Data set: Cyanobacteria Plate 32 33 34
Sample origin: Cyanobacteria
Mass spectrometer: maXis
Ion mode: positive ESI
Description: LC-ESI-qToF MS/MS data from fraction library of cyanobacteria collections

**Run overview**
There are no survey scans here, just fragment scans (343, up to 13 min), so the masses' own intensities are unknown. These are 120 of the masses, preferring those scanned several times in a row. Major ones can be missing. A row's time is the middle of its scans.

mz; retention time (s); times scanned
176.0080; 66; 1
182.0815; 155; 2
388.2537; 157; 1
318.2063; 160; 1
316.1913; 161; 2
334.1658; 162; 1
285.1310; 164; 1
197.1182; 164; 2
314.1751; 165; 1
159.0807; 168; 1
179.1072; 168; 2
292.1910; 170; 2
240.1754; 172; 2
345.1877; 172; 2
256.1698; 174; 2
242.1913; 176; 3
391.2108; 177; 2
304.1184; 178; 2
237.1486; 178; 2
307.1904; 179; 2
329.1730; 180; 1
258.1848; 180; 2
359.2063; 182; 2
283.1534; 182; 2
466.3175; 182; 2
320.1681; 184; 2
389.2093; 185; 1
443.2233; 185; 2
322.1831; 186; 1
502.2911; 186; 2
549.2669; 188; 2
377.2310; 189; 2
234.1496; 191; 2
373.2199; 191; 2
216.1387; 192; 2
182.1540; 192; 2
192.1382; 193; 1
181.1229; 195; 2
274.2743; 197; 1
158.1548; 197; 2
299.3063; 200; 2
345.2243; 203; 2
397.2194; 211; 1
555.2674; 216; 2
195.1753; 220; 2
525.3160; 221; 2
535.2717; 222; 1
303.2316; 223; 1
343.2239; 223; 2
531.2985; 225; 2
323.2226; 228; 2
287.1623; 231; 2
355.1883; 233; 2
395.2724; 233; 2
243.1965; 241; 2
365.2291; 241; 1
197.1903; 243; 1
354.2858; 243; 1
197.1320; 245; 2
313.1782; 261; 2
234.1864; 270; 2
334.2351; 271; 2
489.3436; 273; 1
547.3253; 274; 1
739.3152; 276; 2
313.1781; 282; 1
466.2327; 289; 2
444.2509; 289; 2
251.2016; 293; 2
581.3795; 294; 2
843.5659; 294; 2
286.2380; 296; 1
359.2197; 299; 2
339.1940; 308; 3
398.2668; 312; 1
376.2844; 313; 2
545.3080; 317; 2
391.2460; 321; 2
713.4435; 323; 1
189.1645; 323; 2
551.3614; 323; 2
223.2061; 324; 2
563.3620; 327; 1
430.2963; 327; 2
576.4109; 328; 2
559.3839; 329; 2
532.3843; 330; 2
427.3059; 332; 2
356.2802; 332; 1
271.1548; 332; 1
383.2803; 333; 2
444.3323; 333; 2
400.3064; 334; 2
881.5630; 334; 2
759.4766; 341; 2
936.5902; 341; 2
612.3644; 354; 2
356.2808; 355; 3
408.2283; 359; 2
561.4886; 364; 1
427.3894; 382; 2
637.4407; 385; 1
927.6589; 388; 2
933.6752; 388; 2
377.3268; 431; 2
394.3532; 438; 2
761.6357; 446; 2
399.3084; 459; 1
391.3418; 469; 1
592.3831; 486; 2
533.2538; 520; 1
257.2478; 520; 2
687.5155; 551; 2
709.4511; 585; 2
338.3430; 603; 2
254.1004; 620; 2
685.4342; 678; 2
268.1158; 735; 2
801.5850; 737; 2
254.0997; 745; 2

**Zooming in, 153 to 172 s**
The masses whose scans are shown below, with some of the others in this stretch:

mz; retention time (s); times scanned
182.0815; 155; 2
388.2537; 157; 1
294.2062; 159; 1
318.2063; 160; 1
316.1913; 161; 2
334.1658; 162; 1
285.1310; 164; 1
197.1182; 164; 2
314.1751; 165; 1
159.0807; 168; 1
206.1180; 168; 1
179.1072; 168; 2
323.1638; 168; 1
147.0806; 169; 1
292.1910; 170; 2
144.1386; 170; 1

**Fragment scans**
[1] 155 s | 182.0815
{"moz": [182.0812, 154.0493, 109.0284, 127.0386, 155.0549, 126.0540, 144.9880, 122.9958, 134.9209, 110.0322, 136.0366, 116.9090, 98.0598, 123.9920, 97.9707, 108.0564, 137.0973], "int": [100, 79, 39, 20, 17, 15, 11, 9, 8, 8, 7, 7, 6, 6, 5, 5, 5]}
Likely formula C9H11NO3 ([M+H]+, ion C9H12NO3+).
Assigned peaks:
  98.0598: C5H8NO+ (C4H4O2 lost)
  109.0284: C6H5O2+ (C3H7NO lost)
  126.0540: C6H8NO2+ (C3H4O lost)
  127.0386: C6H7O3+ (C3H5N lost)
  154.0493: C7H8NO3+ (C2H4 lost)
  182.0812: C9H12NO3+ (precursor)

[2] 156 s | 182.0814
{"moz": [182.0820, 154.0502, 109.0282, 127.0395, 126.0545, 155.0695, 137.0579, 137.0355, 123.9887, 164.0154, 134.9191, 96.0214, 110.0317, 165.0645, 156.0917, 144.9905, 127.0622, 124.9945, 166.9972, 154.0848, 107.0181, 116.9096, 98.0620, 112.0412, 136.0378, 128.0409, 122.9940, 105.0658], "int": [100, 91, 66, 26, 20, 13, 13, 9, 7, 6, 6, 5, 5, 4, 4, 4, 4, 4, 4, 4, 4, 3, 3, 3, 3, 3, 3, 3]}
Likely formula C9H11NO3 ([M+H]+, ion C9H12NO3+).
Assigned peaks:
  109.0282: C6H5O2+ (C3H7NO lost)
  126.0545: C6H8NO2+ (C3H4O lost)
  127.0395: C6H7O3+ (C3H5N lost)
  154.0502: C7H8NO3+ (C2H4 lost)
  155.0695: C8H11O3+ (HCN lost)
  182.0820: C9H12NO3+ (precursor)

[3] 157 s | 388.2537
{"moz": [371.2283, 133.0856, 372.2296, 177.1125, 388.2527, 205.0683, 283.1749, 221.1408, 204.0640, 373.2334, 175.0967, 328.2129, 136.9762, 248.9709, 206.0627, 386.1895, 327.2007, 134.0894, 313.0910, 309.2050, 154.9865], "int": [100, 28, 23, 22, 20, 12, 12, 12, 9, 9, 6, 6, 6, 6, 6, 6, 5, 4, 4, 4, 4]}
Likely Octaethylene glycol, OCCOCCOCCOCCOCCOCCOCCOCCO (C16H34O9, [M+NH4]+). Likely class: Organooxygen compounds.
Structure candidates for C16H34O9 [M+NH4]+, most likely first:
  Octaethylene glycol, OCCOCCOCCOCCOCCOCCOCCOCCO, p=86%
  none of these, p=14%
Assigned peaks:
  133.0856: C6H13O3+ (piece *CCOCCOCCO)
  175.0967: C8H15O4+
  177.1125: C8H17O4+ (piece *CCOCCOCCOCCO)
  283.1749: C12H27O7+ (piece *OCCOCCOCCOCCOCCOCCO)
  327.2007: C14H31O8+ (piece *OCCOCCOCCOCCOCCOCCOCCO)
  371.2283: C16H35O9+ (NH3 lost)
  388.2527: C16H38NO9+ (precursor)

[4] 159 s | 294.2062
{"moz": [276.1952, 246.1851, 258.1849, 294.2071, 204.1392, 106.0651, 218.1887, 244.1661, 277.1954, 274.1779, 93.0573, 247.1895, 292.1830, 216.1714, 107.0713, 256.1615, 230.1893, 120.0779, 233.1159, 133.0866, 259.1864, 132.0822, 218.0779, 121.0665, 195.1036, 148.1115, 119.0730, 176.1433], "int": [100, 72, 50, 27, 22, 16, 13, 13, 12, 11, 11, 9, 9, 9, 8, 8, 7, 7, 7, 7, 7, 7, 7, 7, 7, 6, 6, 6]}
Likely formula C17H27NO3 ([M+H]+, ion C17H28NO3+).
Assigned peaks:
  93.0573: C6H7N+•
  106.0651: C7H8N+
  107.0713: C4H11O3+
  148.1115: C10H14N+
  176.1433: C12H18N+
  204.1392: C13H18NO+ (C4H10O2 lost)
  230.1893: C16H24N+ (CH2O2 + H2O lost)
  246.1851: C16H24NO+ (CH4O2 lost)
  258.1849: C17H24NO+ (2 H2O lost)
  276.1952: C17H26NO2+ (H2O lost)
  294.2071: C17H28NO3+ (precursor)

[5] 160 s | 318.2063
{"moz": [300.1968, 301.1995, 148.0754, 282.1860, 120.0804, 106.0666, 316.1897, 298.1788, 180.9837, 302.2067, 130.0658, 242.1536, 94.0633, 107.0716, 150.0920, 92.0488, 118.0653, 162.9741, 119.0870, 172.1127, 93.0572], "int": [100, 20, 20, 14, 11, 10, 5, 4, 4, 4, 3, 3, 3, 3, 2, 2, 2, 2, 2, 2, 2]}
Ion formula C19H28NO3+; adduct and structure open.
Assigned peaks:
  120.0804: C8H10N+
  148.0754: C9H10NO+
  282.1860: C19H24NO+ (2 H2O lost)
  300.1968: C19H26NO2+ (H2O lost)

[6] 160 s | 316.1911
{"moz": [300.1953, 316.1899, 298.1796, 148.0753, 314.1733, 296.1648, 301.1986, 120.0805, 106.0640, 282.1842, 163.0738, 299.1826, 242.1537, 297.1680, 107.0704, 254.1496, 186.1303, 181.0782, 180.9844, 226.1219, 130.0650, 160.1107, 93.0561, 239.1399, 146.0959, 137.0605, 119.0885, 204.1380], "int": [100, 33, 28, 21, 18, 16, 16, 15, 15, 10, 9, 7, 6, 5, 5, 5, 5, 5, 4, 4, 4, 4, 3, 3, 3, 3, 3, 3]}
Best ion formula, uncertain: C19H26NO3+.

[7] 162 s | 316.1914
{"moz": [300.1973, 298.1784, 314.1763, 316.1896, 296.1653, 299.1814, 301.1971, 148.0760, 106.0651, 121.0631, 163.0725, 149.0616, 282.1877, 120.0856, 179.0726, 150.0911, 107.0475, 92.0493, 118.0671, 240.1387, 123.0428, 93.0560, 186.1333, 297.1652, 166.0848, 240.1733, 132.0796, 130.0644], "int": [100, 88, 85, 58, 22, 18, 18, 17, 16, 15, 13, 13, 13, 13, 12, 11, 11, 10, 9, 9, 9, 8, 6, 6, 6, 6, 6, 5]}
Best ion formula, uncertain: C19H26NO3+.

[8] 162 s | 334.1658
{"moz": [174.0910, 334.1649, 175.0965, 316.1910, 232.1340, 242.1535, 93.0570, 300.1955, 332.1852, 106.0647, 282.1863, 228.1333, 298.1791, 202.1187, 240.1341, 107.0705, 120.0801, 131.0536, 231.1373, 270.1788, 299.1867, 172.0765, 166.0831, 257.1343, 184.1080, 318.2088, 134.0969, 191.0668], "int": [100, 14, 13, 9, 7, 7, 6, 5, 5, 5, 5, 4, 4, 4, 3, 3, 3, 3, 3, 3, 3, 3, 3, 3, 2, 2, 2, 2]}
Likely formula C18H23NO5 ([M+H]+, ion C18H24NO5+).
Structure candidates for C18H23NO5 [M+H]+, most likely first:
  COC1COC(Oc2cc(C)c3nccc(C)c3c2)C(OC)C1O, p=20%
  COc1cc(C)c2c(ccn2C(=O)OC(C)(C)C)c1COC(C)=O (in silico), p=5%
  none of these, p=75%
Assigned peaks:
  106.0647: C7H8N+
  174.0910: C11H12NO+
  232.1340: C14H18NO2+
  242.1535: C16H20NO+ (C2H4O4 lost)
  334.1649: C18H24NO5+ (precursor)

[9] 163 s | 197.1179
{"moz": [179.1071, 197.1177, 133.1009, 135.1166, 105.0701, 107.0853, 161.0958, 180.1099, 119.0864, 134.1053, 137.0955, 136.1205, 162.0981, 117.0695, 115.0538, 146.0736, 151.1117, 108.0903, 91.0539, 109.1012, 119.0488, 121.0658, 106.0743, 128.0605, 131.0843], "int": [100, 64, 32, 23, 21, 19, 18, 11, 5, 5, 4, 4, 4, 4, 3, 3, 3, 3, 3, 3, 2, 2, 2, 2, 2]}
Likely Loliolide, CC1(C)CC(O)CC2(C)OC(=O)C=C12 (C11H16O3, [M+H]+). Likely class: Benzofurans.
Structure candidates for C11H16O3 [M+H]+, most likely first:
  Loliolide, CC1(C)CC(O)CC2(C)OC(=O)C=C12, p=82%
  none of these, p=18%
Assigned peaks:
  105.0701: C8H9+ (C3H8O3 lost)
  107.0853: C8H11+ (C3H6O3 lost)
  119.0864: C9H11+ (C2H6O3 lost)
  133.1009: C10H13+ (CH2O2 + H2O lost)
  135.1166: C10H15+ (CH2O3 lost)
  137.0955: C9H13O+ (C2H4O2 lost)
  161.0958: C11H13O+ (2 H2O lost)
  179.1071: C11H15O2+ (H2O lost)
  197.1177: C11H17O3+ (precursor)

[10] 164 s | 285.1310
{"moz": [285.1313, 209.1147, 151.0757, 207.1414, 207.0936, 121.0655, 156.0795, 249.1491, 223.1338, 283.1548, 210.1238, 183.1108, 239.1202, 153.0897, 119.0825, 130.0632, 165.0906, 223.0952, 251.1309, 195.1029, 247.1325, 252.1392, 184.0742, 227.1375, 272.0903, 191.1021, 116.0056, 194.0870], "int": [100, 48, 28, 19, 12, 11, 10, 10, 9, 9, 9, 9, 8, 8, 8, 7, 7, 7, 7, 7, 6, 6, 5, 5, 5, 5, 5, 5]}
Best ion formula, uncertain: C12H22NaO6+.

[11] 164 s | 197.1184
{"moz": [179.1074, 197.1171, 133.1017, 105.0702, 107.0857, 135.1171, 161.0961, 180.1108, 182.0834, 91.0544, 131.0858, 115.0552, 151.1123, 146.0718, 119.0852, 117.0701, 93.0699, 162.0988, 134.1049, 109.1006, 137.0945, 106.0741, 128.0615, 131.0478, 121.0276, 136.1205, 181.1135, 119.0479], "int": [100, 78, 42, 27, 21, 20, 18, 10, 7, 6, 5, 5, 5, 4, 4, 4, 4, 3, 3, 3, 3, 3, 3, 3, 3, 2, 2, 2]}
Likely Loliolide, CC1(C)CC(O)CC2(C)OC(=O)C=C12 (C11H16O3, [M+H]+).
Structure candidates for C11H16O3 [M+H]+, most likely first:
  Loliolide, CC1(C)CC(O)CC2(C)OC(=O)C=C12, p=86%
  none of these, p=14%
Assigned peaks:
  91.0544: C7H7+
  105.0702: C8H9+ (C3H8O3 lost)
  107.0857: C8H11+ (C3H6O3 lost)
  115.0552: C9H7+
  119.0852: C9H11+ (C2H6O3 lost)
  131.0858: C10H11+
  133.1017: C10H13+ (CH2O2 + H2O lost)
  135.1171: C10H15+ (CH2O3 lost)
  151.1123: C10H15O+ (CH2O2 lost)
  161.0961: C11H13O+ (2 H2O lost)
  179.1074: C11H15O2+ (H2O lost)
  197.1171: C11H17O3+ (precursor)

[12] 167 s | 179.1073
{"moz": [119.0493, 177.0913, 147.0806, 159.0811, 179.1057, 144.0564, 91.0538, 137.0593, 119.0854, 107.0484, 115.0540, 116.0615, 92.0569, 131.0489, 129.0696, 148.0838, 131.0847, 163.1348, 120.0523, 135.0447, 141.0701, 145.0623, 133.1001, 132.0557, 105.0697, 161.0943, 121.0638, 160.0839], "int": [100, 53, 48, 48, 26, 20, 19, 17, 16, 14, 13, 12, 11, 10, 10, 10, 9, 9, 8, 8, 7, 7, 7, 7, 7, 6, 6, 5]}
Comes out with scan 9, and together they fit one molecule, C11H16O3, as [M+H]+ there and [M+H-H2O]+ here. That would make the ion C11H15O2+.
Assigned peaks:
  91.0538: C7H7+ (C4H8O2 lost)
  105.0697: C8H9+ (C3H6O2 lost)
  107.0484: C7H7O+ (C4H8O lost)
  115.0540: C9H7+
  116.0615: C9H8+•
  119.0493: C8H7O+ (C3H8O lost)
  119.0854: C9H11+ (C2H4O2 lost)
  121.0638: C8H9O+ (C3H6O lost)
  129.0696: C10H9+
  131.0489: C9H7O+
  131.0847: C10H11+ (CH4O2 lost)
  133.1001: C10H13+ (CH2O2 lost)
  135.0447: C8H7O2+ (C3H8 lost)
  137.0593: C8H9O2+ (C3H6 lost)
  147.0806: C10H11O+ (CH4O lost)
  179.1057: C11H15O2+ (precursor)

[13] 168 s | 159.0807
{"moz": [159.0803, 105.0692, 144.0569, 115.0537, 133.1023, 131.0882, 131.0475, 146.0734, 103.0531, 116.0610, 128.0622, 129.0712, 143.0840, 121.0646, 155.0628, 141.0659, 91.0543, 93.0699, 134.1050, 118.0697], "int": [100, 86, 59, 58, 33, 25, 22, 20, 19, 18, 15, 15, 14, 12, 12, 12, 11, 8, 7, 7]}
Ion formula C11H11O+; adduct and structure open.
Assigned peaks:
  91.0543: C7H7+ (C4H4O lost)
  93.0699: C7H9+ (C4H2O lost)
  103.0531: C8H7+ (C3H4O lost)
  105.0692: C8H9+ (C3H2O lost)
  115.0537: C9H7+ (C2H4O lost)
  116.0610: C9H8+•
  121.0646: C8H9O+ (C3H2 lost)
  128.0622: C10H8+•
  144.0569: C10H8O+•
  146.0734: C10H10O+•
  159.0803: C11H11O+ (precursor)

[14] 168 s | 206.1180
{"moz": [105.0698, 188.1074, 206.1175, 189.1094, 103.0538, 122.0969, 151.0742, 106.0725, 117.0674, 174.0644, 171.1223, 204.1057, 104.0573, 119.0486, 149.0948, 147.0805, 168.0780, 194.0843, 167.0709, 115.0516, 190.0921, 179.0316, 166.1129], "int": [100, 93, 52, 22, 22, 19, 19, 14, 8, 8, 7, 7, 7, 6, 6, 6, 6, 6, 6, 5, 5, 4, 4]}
Likely formula C12H15NO2 ([M+H]+, ion C12H16NO2+).
Assigned peaks:
  103.0538: C8H7+
  105.0698: C8H9+
  119.0486: C8H7O+ (C4H9NO lost)
  122.0969: C8H12N+ (C4H4O2 lost)
  147.0805: C10H11O+ (C2H5NO lost)
  151.0742: C9H11O2+ (C3H5N lost)
  188.1074: C12H14NO+ (H2O lost)
  206.1175: C12H16NO2+ (precursor)

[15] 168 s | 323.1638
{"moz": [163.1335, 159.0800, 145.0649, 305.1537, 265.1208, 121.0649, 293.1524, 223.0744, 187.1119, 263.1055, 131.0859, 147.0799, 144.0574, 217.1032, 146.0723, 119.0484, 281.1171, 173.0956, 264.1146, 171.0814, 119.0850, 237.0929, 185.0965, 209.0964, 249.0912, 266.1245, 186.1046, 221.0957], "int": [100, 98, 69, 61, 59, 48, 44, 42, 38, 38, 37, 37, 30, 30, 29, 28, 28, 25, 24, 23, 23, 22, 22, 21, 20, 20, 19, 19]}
Best ion formula, uncertain: C21H23O3+.
Assigned peaks:
  119.0484: C8H7O+
  119.0850: C9H11+
  121.0649: C8H9O+
  131.0859: C10H11+
  144.0574: C10H8O+•
  145.0649: C10H9O+
  146.0723: C10H10O+•
  147.0799: C10H11O+
  159.0800: C11H11O+
  171.0814: C12H11O+
  173.0956: C12H13O+
  185.0965: C13H13O+
  186.1046: C13H14O+•
  187.1119: C13H15O+
  209.0964: C15H13O+
  221.0957: C16H13O+
  223.0744: C15H11O2+
  249.0912: C17H13O2+ (C4H10O lost)
  263.1055: C18H15O2+ (C3H8O lost)
  264.1146: C18H16O2+•
  265.1208: C18H17O2+ (C3H6O lost)
  281.1171: C18H17O3+ (C3H6 lost)
  293.1524: C20H21O2+ (CH2O lost)
  305.1537: C21H21O2+ (H2O lost)

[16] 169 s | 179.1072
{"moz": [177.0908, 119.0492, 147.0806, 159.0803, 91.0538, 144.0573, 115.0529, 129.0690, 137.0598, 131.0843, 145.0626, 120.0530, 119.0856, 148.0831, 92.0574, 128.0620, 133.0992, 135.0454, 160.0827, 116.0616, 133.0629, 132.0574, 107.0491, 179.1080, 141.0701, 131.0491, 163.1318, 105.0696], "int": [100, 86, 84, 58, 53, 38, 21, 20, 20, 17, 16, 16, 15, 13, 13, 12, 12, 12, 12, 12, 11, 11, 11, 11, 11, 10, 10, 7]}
Appears at about the same time as scan 9, and the two masses fit one molecule, C11H16O3, as [M+H]+ there and [M+H-H2O]+ here. That would make the ion C11H15O2+.
Assigned peaks:
  91.0538: C7H7+ (C4H8O2 lost)
  105.0696: C8H9+ (C3H6O2 lost)
  107.0491: C7H7O+ (C4H8O lost)
  116.0616: C9H8+•
  119.0492: C8H7O+ (C3H8O lost)
  119.0856: C9H11+ (C2H4O2 lost)
  128.0620: C10H8+•
  129.0690: C10H9+
  131.0491: C9H7O+
  131.0843: C10H11+ (CH4O2 lost)
  132.0574: C9H8O+•
  137.0598: C8H9O2+ (C3H6 lost)
  147.0806: C10H11O+ (CH4O lost)
  179.1080: C11H15O2+ (precursor)

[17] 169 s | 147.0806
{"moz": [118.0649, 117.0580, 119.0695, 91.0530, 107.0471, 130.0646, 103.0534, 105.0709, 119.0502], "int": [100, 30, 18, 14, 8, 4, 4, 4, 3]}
Ion formula C10H11O+; adduct and structure open. May be an in-source fragment. Some main peaks are unassigned, so the spectrum may be mixed.

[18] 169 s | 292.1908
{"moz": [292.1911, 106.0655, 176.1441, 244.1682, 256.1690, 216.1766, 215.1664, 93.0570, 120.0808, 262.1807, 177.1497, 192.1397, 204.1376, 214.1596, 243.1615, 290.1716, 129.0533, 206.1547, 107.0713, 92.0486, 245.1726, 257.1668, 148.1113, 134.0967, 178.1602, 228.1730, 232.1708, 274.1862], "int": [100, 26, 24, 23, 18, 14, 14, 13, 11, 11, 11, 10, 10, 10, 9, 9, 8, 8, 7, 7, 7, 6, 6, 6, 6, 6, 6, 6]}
Likely formula C17H25NO3 ([M+H]+, ion C17H26NO3+).
Assigned peaks:
  92.0486: C6H6N+
  93.0570: C6H7N+•
  106.0655: C7H8N+
  120.0808: C8H10N+
  134.0967: C9H12N+
  148.1113: C10H14N+
  176.1441: C12H18N+
  204.1376: C13H18NO+ (C4H8O2 lost)
  206.1547: C13H20NO+ (C4H6O2 lost)
  214.1596: C15H20N+ (C2H6O3 lost)
  215.1664: C15H21N+•
  228.1730: C16H22N+ (CH2O2 + H2O lost)
  232.1708: C15H22NO+ (C2H4O2 lost)
  243.1615: C16H21NO+•
  244.1682: C16H22NO+ (CH4O2 lost)
  256.1690: C17H22NO+ (2 H2O lost)
  262.1807: C16H24NO2+ (CH2O lost)
  292.1911: C17H26NO3+ (precursor)

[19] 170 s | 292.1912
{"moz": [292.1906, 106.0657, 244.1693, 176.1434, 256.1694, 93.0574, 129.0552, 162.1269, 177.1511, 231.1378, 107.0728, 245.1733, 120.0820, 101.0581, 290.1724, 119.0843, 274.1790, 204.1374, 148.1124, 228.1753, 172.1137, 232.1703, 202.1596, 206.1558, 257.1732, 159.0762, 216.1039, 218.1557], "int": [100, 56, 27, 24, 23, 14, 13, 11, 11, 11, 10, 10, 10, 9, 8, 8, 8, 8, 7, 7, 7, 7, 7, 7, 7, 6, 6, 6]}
Likely formula C17H25NO3 ([M+H]+, ion C17H26NO3+).
Assigned peaks:
  93.0574: C6H7N+•
  106.0657: C7H8N+
  107.0728: C7H9N+•
  119.0843: C9H11+
  129.0552: C6H9O3+
  148.1124: C10H14N+
  162.1269: C11H16N+
  176.1434: C12H18N+
  177.1511: C12H19N+•
  202.1596: C14H20N+ (C3H6O3 lost)
  204.1374: C13H18NO+ (C4H8O2 lost)
  228.1753: C16H22N+ (CH2O2 + H2O lost)
  231.1378: C15H19O2+ (C2H7NO lost)
  232.1703: C15H22NO+ (C2H4O2 lost)
  244.1693: C16H22NO+ (CH4O2 lost)
  256.1694: C17H22NO+ (2 H2O lost)
  274.1790: C17H24NO2+ (H2O lost)
  292.1906: C17H26NO3+ (precursor)

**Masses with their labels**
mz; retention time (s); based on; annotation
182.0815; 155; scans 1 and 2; probably C9H11NO3 [M+H]+
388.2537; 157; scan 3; likely Octaethylene glycol, C16H34O9 [M+NH4]+, usually a lab contaminant
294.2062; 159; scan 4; probably C17H27NO3 [M+H]+
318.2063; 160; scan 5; C19H28NO3+
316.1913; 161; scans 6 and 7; tentatively C19H26NO3+
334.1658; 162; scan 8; probably C18H23NO5 [M+H]+
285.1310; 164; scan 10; tentatively C12H22NaO6+
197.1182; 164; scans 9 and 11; likely Loliolide, C11H16O3 [M+H]+
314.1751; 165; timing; probably [M+Na]+ of the molecule that gives 292.1910 (C17H25NO3)
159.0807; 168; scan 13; C11H11O+
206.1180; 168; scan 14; probably C12H15NO2 [M+H]+
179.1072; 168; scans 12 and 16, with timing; probably [M+H-H2O]+ of the molecule that gives 197.1182 (likely Loliolide)
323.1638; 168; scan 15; tentatively C21H23O3+
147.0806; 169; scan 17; probably C10H11O+ (the spectrum may be mixed)
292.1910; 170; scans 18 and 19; probably C17H25NO3 [M+H]+
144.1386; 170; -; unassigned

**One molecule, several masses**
- At 164 s, 2 masses probably come from one molecule, likely Loliolide (C11H16O3): 197.1182 [M+H]+ and 179.1072 [M+H-H2O]+.
- At 170 s, 2 masses probably come from one molecule, C17H25NO3: 292.1910 [M+H]+ and 314.1751 [M+Na]+.